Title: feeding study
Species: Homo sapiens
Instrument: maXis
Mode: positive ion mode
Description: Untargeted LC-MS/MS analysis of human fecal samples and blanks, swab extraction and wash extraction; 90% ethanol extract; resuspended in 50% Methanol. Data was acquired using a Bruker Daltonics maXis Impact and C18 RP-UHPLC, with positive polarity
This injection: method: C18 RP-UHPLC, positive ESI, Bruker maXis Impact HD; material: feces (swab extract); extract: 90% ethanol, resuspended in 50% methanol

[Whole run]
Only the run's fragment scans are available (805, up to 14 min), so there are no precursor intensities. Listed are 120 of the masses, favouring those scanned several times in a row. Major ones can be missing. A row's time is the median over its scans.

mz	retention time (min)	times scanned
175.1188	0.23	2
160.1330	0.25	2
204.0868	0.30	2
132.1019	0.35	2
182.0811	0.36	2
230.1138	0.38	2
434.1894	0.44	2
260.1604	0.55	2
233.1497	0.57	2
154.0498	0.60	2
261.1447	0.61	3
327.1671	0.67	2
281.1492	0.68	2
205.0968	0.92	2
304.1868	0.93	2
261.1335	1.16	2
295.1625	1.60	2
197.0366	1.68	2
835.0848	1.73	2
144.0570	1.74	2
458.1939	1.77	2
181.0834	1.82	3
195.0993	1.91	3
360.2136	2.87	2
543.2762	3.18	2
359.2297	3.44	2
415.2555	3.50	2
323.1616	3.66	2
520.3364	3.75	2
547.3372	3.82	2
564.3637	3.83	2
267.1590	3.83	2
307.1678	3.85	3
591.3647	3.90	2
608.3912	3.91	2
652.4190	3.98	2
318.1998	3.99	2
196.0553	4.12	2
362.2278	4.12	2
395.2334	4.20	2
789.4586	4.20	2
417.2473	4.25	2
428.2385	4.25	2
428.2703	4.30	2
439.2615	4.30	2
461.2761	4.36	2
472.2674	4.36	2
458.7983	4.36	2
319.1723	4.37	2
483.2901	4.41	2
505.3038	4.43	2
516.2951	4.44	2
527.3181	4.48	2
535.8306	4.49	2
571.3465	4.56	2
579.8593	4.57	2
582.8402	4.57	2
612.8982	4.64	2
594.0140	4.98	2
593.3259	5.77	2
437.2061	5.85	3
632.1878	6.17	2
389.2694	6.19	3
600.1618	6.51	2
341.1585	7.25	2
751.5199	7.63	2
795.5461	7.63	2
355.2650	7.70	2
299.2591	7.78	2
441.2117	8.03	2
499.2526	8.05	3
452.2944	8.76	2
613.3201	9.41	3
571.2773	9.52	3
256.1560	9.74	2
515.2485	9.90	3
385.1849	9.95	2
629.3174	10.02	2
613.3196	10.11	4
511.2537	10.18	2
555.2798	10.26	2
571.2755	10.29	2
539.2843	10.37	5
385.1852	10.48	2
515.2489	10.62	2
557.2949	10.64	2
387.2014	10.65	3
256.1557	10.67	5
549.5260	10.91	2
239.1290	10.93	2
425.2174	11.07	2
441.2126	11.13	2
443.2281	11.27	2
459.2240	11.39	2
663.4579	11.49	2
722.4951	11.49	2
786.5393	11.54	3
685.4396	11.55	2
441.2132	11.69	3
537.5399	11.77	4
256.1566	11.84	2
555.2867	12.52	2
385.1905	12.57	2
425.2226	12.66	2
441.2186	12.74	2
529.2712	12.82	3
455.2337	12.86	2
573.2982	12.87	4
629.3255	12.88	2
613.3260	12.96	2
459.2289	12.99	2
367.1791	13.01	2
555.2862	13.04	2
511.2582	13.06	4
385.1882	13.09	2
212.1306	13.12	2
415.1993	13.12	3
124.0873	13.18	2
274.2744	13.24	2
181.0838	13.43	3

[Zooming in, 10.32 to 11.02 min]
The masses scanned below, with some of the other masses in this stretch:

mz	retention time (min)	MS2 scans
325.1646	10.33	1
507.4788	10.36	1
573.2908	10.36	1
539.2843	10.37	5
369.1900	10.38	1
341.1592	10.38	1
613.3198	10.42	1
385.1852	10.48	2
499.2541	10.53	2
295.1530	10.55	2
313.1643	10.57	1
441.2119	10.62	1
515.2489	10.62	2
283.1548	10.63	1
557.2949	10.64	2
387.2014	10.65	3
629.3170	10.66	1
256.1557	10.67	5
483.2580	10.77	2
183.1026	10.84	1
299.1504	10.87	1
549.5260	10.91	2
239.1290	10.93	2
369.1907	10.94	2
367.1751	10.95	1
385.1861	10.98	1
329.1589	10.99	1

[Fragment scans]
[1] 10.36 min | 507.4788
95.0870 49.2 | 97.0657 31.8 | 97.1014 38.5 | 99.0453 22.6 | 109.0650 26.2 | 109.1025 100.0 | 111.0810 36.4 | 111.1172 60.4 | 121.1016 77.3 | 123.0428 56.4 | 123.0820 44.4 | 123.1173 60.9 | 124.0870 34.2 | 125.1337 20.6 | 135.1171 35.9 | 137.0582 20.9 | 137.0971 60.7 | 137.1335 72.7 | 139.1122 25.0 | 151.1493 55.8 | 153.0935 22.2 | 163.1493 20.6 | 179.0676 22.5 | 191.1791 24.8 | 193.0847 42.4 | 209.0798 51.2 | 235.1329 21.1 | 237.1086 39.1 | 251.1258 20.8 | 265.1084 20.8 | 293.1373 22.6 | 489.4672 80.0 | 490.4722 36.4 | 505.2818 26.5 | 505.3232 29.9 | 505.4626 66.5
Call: Ion C33H63O3+; neutral C33H62O3, RDBE 3; structure open.
Fragment ions:
489.4672 C33H61O2+ loss of H2O
191.1791 C14H23+
163.1493 C12H19+
151.1493 C11H19+
139.1122 C9H15O+
137.1335 C10H17+
137.0971 C9H13O+
137.0582 C8H9O2+
135.1171 C10H15+
125.1337 C9H17+
123.1173 C9H15+
123.0820 C8H11O+
123.0428 C7H7O2+
121.1016 C9H13+
111.1172 C8H15+
111.0810 C7H11O+
109.1025 C8H13+
109.0650 C7H9O+
99.0453 C5H7O2+
97.1014 C7H13+
97.0657 C6H9O+
95.0870 C7H11+

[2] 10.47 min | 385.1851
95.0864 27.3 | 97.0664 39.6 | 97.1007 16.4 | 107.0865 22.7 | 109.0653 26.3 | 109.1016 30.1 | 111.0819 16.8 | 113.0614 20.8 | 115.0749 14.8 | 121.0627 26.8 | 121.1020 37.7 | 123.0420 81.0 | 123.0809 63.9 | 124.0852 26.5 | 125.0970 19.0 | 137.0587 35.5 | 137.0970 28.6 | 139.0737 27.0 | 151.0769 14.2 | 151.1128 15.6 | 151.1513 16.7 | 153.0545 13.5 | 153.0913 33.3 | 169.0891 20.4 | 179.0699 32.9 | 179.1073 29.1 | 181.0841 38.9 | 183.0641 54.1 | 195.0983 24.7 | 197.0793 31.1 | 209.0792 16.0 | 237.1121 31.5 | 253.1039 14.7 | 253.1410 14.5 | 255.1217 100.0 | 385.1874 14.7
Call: Mass differences fit C5H8O4 to 253.1410. Low-mass fragments fit 121.1020 C9H13+, 111.0819 C7H11O+, 109.1016 C8H13+, 107.0865 C8H11+, 97.1007 C7H13+, 97.0664 C6H9O+, 95.0864 C7H11+. Candidate ion formulas, none certain: C17H30NaO8+, score 0.12. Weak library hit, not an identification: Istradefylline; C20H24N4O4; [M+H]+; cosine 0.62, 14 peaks.

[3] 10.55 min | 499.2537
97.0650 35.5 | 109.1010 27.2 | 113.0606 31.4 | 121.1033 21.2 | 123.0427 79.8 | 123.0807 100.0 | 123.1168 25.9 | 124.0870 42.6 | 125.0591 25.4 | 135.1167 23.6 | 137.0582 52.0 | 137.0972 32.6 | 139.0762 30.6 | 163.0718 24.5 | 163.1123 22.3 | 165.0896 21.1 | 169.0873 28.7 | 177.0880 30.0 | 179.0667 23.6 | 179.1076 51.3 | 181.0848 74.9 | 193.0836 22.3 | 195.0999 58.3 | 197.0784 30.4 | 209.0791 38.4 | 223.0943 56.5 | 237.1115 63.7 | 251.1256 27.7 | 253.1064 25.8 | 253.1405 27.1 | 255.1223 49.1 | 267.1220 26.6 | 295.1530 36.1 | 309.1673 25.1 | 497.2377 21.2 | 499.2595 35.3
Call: Tentative composition C23H40NaO10+.
Fragment ions:
253.1405 C12H22NaO4+
223.0943 C10H16NaO4+
197.0784 C8H14NaO4+
193.0836 C9H14NaO3+
179.1076 C11H15O2+
179.0667 C8H12NaO3+
177.0880 C9H14NaO2+
169.0873 C9H13O3+
163.1123 C11H15O+
163.0718 C8H12NaO2+
139.0762 C8H11O2+
137.0972 C9H13O+
137.0582 C6H10NaO2+
135.1167 C10H15+
125.0591 C7H9O2+
123.1168 C9H15+
123.0807 C8H11O+
113.0606 C6H9O2+
109.1010 C8H13+
97.0650 C6H9O+

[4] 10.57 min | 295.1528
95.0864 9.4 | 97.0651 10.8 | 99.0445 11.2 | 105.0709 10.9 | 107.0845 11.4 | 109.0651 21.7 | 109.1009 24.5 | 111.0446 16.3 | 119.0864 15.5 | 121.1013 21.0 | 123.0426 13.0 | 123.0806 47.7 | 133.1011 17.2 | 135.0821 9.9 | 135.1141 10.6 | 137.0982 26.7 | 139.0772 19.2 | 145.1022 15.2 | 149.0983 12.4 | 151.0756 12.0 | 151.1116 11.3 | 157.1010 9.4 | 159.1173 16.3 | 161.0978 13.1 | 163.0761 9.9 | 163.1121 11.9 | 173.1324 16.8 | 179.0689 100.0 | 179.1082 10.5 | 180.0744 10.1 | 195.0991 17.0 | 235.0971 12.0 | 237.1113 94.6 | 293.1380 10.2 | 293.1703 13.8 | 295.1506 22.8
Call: Likely formula C14H24O5 ([M+Na]+, ion C14H24NaO5+). A better scan would help confirm this.
Fragment ions:
295.1506 precursor
195.0991 C9H16NaO3+ loss of C5H8O2
179.1082 C11H15O2+
179.0689 C8H12NaO3+ loss of C6H12O2
173.1324 C13H17+
163.1121 C11H15O+
161.0978 C11H13O+
159.1173 C12H15+
157.1010 C12H13+
151.1116 C10H15O+ loss of C4H9NaO4
151.0756 C9H11O2+
145.1022 C11H13+
135.0821 C9H11O+
133.1011 C10H13+
123.0806 C8H11O+ loss of C6H13NaO4
123.0426 C5H8NaO2+ loss of C9H16O3
121.1013 C9H13+ loss of C5H11NaO5
119.0864 C9H11+
111.0446 C6H7O2+ loss of C8H17NaO3
109.1009 C8H13+ loss of C6H11NaO5
109.0651 C7H9O+ loss of C7H15NaO4
105.0709 C8H9+
99.0445 C5H7O2+ loss of C9H17NaO3
97.0651 C6H9O+ loss of C8H15NaO4
95.0864 C7H11+

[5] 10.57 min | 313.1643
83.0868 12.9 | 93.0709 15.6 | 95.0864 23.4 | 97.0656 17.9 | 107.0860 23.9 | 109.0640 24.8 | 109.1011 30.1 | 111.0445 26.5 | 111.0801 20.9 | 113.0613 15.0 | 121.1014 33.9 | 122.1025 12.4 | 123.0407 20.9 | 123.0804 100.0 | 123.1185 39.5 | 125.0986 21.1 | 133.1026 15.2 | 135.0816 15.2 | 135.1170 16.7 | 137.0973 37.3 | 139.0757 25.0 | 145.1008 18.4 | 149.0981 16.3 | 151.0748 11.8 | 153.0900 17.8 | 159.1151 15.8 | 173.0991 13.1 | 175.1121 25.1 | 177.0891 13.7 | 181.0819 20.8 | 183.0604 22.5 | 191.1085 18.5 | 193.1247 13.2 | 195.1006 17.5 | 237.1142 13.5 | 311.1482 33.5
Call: Tentative composition C14H26NaO6+. This ion alone may not settle the call.
Fragment ions:
191.1085 C12H15O2+
181.0819 C8H14NaO3+ loss of C6H12O3
177.0891 C9H14NaO2+ loss of C5H12O4
175.1121 C12H15O+
151.0748 C9H11O2+
145.1008 C11H13+
139.0757 C8H11O2+
137.0973 C9H13O+
135.1170 C10H15+
135.0816 C9H11O+
133.1026 C10H13+
123.1185 C9H15+ loss of C5H11NaO6
123.0804 C8H11O+
123.0407 C5H8NaO2+ loss of C9H18O4
121.1014 C9H13+
113.0613 C6H9O2+
111.0801 C7H11O+
111.0445 C6H7O2+
109.1011 C8H13+
107.0860 C8H11+
97.0656 C6H9O+
95.0864 C7H11+
93.0709 C7H9+
83.0868 C6H11+

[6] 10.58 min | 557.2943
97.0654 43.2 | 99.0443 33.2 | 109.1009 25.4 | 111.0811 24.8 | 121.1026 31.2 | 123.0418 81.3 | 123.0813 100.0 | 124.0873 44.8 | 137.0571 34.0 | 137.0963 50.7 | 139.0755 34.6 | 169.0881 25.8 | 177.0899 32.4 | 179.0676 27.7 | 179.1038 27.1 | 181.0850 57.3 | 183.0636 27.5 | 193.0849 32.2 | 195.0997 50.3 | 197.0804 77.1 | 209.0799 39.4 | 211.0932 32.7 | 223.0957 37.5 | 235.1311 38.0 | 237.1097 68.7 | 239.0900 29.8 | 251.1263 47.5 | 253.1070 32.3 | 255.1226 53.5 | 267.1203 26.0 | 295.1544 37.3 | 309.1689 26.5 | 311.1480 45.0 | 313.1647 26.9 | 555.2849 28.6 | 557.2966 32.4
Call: Low-mass fragments fit 121.1026 C9H13+. Candidate ion formulas, none certain: C26H46NaO11+, score 0.13.

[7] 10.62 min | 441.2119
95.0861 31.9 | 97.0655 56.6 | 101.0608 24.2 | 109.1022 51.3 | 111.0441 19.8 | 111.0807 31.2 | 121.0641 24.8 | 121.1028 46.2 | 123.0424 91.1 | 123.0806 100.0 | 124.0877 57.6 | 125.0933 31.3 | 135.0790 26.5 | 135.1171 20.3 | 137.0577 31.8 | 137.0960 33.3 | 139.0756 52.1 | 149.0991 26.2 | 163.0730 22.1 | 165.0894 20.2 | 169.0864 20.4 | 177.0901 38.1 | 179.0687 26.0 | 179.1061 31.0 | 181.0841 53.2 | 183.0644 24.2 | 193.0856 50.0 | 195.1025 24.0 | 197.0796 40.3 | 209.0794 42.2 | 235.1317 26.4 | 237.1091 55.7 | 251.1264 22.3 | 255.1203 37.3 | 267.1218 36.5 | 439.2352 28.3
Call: Likely formula C20H34O9 ([M+Na]+, ion C20H34NaO9+). A better scan would help confirm this.
Fragment ions:
255.1203 C11H20NaO5+ loss of C9H14O4
237.1091 C11H18NaO4+
195.1025 C11H15O3+
193.0856 C11H13O3+
181.0841 C8H14NaO3+
169.0864 C9H13O3+
165.0894 C8H14NaO2+
163.0730 C8H12NaO2+
139.0756 C8H11O2+
137.0960 C9H13O+
137.0577 C6H10NaO2+
135.1171 C10H15+
125.0933 C6H14NaO+
123.0806 C8H11O+
123.0424 C5H8NaO2+
121.1028 C9H13+
121.0641 C8H9O+
111.0807 C7H11O+
111.0441 C6H7O2+
109.1022 C8H13+
101.0608 C5H9O2+
97.0655 C6H9O+
95.0861 C7H11+

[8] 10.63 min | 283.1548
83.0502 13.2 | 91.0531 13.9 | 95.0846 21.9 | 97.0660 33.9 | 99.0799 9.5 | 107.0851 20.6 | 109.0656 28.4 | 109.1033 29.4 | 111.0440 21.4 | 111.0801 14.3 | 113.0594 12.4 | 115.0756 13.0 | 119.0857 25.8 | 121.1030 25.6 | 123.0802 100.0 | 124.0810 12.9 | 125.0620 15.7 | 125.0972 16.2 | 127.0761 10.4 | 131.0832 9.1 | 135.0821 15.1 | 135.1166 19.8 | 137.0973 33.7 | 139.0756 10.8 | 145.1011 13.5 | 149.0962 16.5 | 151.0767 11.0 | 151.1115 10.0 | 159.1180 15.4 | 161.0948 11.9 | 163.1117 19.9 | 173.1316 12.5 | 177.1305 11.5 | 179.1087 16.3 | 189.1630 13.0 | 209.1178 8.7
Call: Likely artemisinin, CC1CCC2C(C)C(=O)OC3OC4(C)CCC1C32OO4 (C15H22O5, [M+H]+).
Fragment ions:
209.1178 C12H17O3+ loss of C3H6O2
173.1316 C13H17+ loss of C2H6O5
163.1117 C11H15O+ loss of C4H8O4
161.0948 C11H13O+ loss of C4H10O4
159.1180 C12H15+ loss of C3H8O5
151.1115 C10H15O+ loss of C5H8O4
151.0767 C9H11O2+ loss of C6H12O3
149.0962 C10H13O+ loss of C5H10O4
145.1011 C11H13+ loss of C4H10O5
139.0756 C8H11O2+ loss of C7H12O3
137.0973 C9H13O+ loss of C6H10O4
135.1166 C10H15+ loss of C5H8O5
135.0821 C9H11O+ loss of C6H12O4
127.0761 C7H11O2+ loss of C8H12O3
125.0972 C8H13O+ loss of C7H10O4
123.0802 C8H11O+ loss of C7H12O4
119.0857 C9H11+ loss of C6H12O5
115.0756 C6H11O2+ loss of C9H12O3
113.0594 C6H9O2+ loss of C9H14O3
111.0801 C7H11O+ loss of C8H12O4
111.0440 C6H7O2+ loss of C9H16O3
109.0656 C7H9O+ loss of C8H14O4
107.0851 C8H11+ loss of C7H12O5
99.0799 C6H11O+ loss of C9H12O4
97.0660 C6H9O+ loss of C9H14O4
95.0846 C7H11+ loss of C8H12O5
91.0531 C7H7+ loss of C8H16O5
83.0502 C5H7O+
Candidates for C15H22O5 [M+H]+, with the chance of each:
artemisinin, CC1CCC2C(C)C(=O)OC3OC4(C)CCC1C32OO4, p=71%
CC1CCC2CC(=O)OC3(C)OC4(C)CCC1C23OO4, p=5%
CC1CCC23OOC(C)(O2)C2OC3(C1)C(C)C(=O)C2C, p=4%
CC1COC2OC3(C)CCC4C(C)C(=O)CC1C24OO3, p=3%
something else, p=17%

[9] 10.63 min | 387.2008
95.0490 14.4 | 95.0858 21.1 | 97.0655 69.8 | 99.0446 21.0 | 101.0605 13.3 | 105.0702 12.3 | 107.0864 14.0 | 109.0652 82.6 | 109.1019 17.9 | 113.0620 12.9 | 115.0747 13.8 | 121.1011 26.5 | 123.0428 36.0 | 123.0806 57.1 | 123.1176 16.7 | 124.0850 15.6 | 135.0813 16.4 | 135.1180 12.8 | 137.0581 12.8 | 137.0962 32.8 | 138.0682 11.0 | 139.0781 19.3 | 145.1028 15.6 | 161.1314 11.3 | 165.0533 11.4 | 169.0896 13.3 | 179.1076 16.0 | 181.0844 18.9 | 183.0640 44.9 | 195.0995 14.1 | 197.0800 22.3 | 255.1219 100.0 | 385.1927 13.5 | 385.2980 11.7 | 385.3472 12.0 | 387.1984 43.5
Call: Tentative composition C17H32NaO8+. This ion alone may not settle the call.
Fragment ions:
255.1219 C11H20NaO5+ loss of C6H12O3
195.0995 C9H16NaO3+ loss of C8H16O5
179.1076 C11H15O2+
145.1028 C11H13+
137.0962 C9H13O+
137.0581 C6H10NaO2+
135.1180 C10H15+
135.0813 C9H11O+
123.1176 C9H15+
123.0806 C8H11O+
121.1011 C9H13+
115.0747 C6H11O2+
109.1019 C8H13+
109.0652 C7H9O+
107.0864 C8H11+
105.0702 C8H9+
101.0605 C5H9O2+
99.0446 C5H7O2+
97.0655 C6H9O+
95.0858 C7H11+
95.0490 C6H7O+

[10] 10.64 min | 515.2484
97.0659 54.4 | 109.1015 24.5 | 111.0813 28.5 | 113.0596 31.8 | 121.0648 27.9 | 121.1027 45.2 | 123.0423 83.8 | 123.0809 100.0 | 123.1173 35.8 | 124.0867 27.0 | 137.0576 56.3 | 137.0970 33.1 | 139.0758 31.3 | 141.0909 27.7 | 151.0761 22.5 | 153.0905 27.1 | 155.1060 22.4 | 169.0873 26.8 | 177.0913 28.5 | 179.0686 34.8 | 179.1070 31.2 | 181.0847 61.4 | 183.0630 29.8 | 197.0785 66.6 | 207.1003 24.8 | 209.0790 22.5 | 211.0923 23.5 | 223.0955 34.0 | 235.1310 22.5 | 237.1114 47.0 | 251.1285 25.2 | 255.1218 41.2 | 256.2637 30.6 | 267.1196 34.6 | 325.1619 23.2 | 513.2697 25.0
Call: Low-mass fragments fit 123.1173 C9H15+, 121.1027 C9H13+, 109.1015 C8H13+, 97.0659 C6H9O+.

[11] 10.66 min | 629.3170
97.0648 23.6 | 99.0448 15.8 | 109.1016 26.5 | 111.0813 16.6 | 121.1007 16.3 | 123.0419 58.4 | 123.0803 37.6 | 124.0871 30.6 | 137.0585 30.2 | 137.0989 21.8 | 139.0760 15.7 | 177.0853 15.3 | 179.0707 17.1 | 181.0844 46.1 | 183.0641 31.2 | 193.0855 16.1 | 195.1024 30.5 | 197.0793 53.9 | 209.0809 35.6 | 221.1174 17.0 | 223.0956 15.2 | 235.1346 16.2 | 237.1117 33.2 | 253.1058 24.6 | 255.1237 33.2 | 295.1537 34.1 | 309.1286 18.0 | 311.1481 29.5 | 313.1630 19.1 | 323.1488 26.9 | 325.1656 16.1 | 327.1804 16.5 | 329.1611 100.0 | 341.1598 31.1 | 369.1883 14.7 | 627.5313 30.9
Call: Low-mass fragments fit 109.1016 C8H13+. Candidate ion formulas, none certain: C29H50NaO13+, score 0.11.

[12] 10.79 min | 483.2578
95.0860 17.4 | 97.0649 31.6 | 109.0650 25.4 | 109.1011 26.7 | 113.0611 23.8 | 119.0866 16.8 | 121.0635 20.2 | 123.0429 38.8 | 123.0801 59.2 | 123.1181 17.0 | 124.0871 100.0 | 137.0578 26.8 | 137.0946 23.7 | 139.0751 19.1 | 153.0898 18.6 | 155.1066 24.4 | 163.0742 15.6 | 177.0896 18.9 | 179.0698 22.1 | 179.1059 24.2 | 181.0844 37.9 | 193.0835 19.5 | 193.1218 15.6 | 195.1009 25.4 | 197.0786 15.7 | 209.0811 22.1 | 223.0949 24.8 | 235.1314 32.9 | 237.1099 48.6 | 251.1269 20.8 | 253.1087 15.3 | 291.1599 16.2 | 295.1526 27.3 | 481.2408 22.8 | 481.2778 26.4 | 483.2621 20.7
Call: Low-mass fragments fit 123.1181 C9H15+, 119.0866 C9H11+, 113.0611 C6H9O2+, 95.0860 C7H11+. Candidate ion formulas, none certain: C23H40NaO9+, score 0.14.

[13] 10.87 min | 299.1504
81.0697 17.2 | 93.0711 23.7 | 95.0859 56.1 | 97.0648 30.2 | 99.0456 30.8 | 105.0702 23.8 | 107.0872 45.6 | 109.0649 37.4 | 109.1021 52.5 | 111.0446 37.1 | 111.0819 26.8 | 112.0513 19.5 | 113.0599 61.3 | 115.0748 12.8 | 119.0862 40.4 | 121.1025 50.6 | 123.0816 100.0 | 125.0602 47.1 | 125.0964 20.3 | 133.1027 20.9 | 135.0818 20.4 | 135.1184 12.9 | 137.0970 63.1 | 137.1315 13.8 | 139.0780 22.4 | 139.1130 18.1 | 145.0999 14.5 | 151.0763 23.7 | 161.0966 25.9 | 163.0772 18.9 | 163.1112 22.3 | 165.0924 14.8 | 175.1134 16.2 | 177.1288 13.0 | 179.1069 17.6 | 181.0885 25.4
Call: Tentative composition C15H23O6+.
Fragment ions:
179.1069 C11H15O2+ loss of C4H8O4
177.1288 C12H17O+ loss of C3H6O5
175.1134 C12H15O+ loss of C3H8O5
165.0924 C10H13O2+ loss of C5H10O4
163.1112 C11H15O+ loss of C4H8O5
161.0966 C11H13O+ loss of C4H10O5
151.0763 C9H11O2+ loss of C6H12O4
145.0999 C11H13+ loss of C4H10O6
139.1130 C9H15O+ loss of C6H8O5
137.1315 C10H17+ loss of C5H6O6
137.0970 C9H13O+ loss of C6H10O5
135.1184 C10H15+ loss of C5H8O6
135.0818 C9H11O+ loss of C6H12O5
133.1027 C10H13+ loss of C5H10O6
125.0964 C8H13O+ loss of C7H10O5
125.0602 C7H9O2+ loss of C8H14O4
123.0816 C8H11O+ loss of C7H12O5
121.1025 C9H13+ loss of C6H10O6
119.0862 C9H11+ loss of C6H12O6
115.0748 C6H11O2+ loss of C9H12O4
113.0599 C6H9O2+ loss of C9H14O4
111.0819 C7H11O+ loss of C8H12O5
111.0446 C6H7O2+ loss of C9H16O4
109.1021 C8H13+ loss of C7H10O6
109.0649 C7H9O+ loss of C8H14O5
107.0872 C8H11+ loss of C7H12O6
105.0702 C8H9+ loss of C7H14O6
99.0456 C5H7O2+
97.0648 C6H9O+
95.0859 C7H11+
93.0711 C7H9+
81.0697 C6H9+

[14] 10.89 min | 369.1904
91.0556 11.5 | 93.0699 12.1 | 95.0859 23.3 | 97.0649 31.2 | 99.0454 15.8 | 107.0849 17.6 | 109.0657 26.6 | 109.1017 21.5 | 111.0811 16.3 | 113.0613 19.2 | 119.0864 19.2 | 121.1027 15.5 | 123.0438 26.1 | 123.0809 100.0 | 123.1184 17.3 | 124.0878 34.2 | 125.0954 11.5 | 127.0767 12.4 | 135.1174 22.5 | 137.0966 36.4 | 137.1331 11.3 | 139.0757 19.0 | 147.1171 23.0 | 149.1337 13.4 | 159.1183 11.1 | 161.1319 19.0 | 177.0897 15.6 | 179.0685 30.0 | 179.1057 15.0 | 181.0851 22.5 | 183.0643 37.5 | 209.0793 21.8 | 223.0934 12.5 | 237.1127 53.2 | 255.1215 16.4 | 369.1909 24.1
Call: Likely formula C17H30O7 ([M+Na]+, ion C17H30NaO7+). A better scan would help confirm this.
Fragment ions:
369.1909 precursor
223.0934 C10H16NaO4+ loss of C7H14O3
209.0793 C9H14NaO4+ loss of C8H16O3
179.0685 C8H12NaO3+ loss of C9H18O4
161.1319 C12H17+
159.1183 C12H15+
149.1337 C11H17+
147.1171 C11H15+
139.0757 C8H11O2+
137.1331 C10H17+
137.0966 C9H13O+
135.1174 C10H15+
127.0767 C7H11O2+
125.0954 C8H13O+
123.1184 C9H15+
123.0809 C8H11O+
123.0438 C7H7O2+
121.1027 C9H13+
119.0864 C9H11+
113.0613 C6H9O2+
111.0811 C7H11O+
109.1017 C8H13+
109.0657 C7H9O+
107.0849 C8H11+
99.0454 C5H7O2+
97.0649 C6H9O+
95.0859 C7H11+
93.0699 C7H9+
91.0556 C7H7+

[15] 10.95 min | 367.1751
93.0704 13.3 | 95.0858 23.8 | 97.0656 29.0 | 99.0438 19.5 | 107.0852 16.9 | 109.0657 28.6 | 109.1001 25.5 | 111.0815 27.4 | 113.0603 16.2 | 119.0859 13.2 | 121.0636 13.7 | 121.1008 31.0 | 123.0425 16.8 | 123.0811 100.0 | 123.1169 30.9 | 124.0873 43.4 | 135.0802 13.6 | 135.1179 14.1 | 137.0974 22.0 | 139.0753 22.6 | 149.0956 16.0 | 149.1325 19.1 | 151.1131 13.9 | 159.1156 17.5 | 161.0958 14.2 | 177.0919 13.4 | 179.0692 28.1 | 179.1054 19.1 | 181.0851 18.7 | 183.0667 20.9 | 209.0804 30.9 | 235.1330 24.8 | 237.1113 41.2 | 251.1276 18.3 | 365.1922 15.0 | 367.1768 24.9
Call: Mass differences fit C5H8O4 to 235.1330. Candidate ion formulas, none certain: C19H27O7+, score 0.57. The first would be C19H26O7 as [M+H]+. Assuming C19H27O7+: peaks explained: 251.1276 C14H19O4+, 237.1113 C13H17O4+, 235.1330 C14H19O3+, 209.0804 C11H13O4+, 183.0667 C9H11O4+, 181.0851 C10H13O3+, 179.1054 C11H15O2+, 179.0692 C10H11O3+, 177.0919 C11H13O2+, 161.0958 C11H13O+, 159.1156 C12H15+, 151.1131 C10H15O+, 149.1325 C11H17+, 149.0956 C10H13O+, 139.0753 C8H11O2+, 137.0974 C9H13O+, 135.1179 C10H15+, 135.0802 C9H11O+, 123.1169 C9H15+, 123.0811 C8H11O+, 121.1008 C9H13+, 121.0636 C8H9O+, 119.0859 C9H11+, 113.0603 C6H9O2+, 111.0815 C7H11O+, 109.1001 C8H13+, 109.0657 C7H9O+, 107.0852 C8H11+, 99.0438 C5H7O2+, 97.0656 C6H9O+, 95.0858 C7H11+, 93.0704 C7H9+.

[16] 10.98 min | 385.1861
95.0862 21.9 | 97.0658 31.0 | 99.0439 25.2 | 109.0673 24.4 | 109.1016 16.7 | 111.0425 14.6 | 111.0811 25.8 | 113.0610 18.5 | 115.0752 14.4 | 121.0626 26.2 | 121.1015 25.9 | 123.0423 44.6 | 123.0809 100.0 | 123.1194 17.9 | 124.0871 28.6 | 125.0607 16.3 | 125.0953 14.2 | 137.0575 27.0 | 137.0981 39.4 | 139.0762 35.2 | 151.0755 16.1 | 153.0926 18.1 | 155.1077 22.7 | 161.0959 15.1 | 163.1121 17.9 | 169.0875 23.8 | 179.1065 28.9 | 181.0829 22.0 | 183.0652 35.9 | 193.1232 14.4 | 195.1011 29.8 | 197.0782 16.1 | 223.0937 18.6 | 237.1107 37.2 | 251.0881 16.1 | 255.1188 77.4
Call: Low-mass fragments fit 121.1015 C9H13+, 113.0610 C6H9O2+, 109.1016 C8H13+, 95.0862 C7H11+. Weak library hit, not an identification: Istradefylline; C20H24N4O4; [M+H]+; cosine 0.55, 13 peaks.

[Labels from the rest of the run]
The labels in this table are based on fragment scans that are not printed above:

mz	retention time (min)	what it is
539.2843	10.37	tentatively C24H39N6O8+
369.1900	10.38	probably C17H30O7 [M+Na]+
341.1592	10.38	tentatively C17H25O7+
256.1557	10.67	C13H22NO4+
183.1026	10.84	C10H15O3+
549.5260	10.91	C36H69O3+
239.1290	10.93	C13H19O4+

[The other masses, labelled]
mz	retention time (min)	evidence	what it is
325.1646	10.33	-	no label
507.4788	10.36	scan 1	C33H63O3+
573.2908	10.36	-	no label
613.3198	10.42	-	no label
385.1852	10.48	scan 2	no label
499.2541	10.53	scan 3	tentatively C23H40NaO10+
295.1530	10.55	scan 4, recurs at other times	probably C14H24O5 [M+Na]+ (perhaps background, or a peak's tail)
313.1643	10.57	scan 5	tentatively C14H26NaO6+
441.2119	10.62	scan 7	probably C20H34O9 [M+Na]+
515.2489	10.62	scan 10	no label
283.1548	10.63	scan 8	likely artemisinin, C15H22O5 [M+H]+
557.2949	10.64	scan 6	no label
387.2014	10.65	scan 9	tentatively C17H32NaO8+
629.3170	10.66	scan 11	no label
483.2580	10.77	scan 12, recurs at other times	no label (perhaps background, or a peak's tail)
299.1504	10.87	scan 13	tentatively C15H23O6+
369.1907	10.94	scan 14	probably C17H30O7 [M+Na]+
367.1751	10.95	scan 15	no label
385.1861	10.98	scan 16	no label
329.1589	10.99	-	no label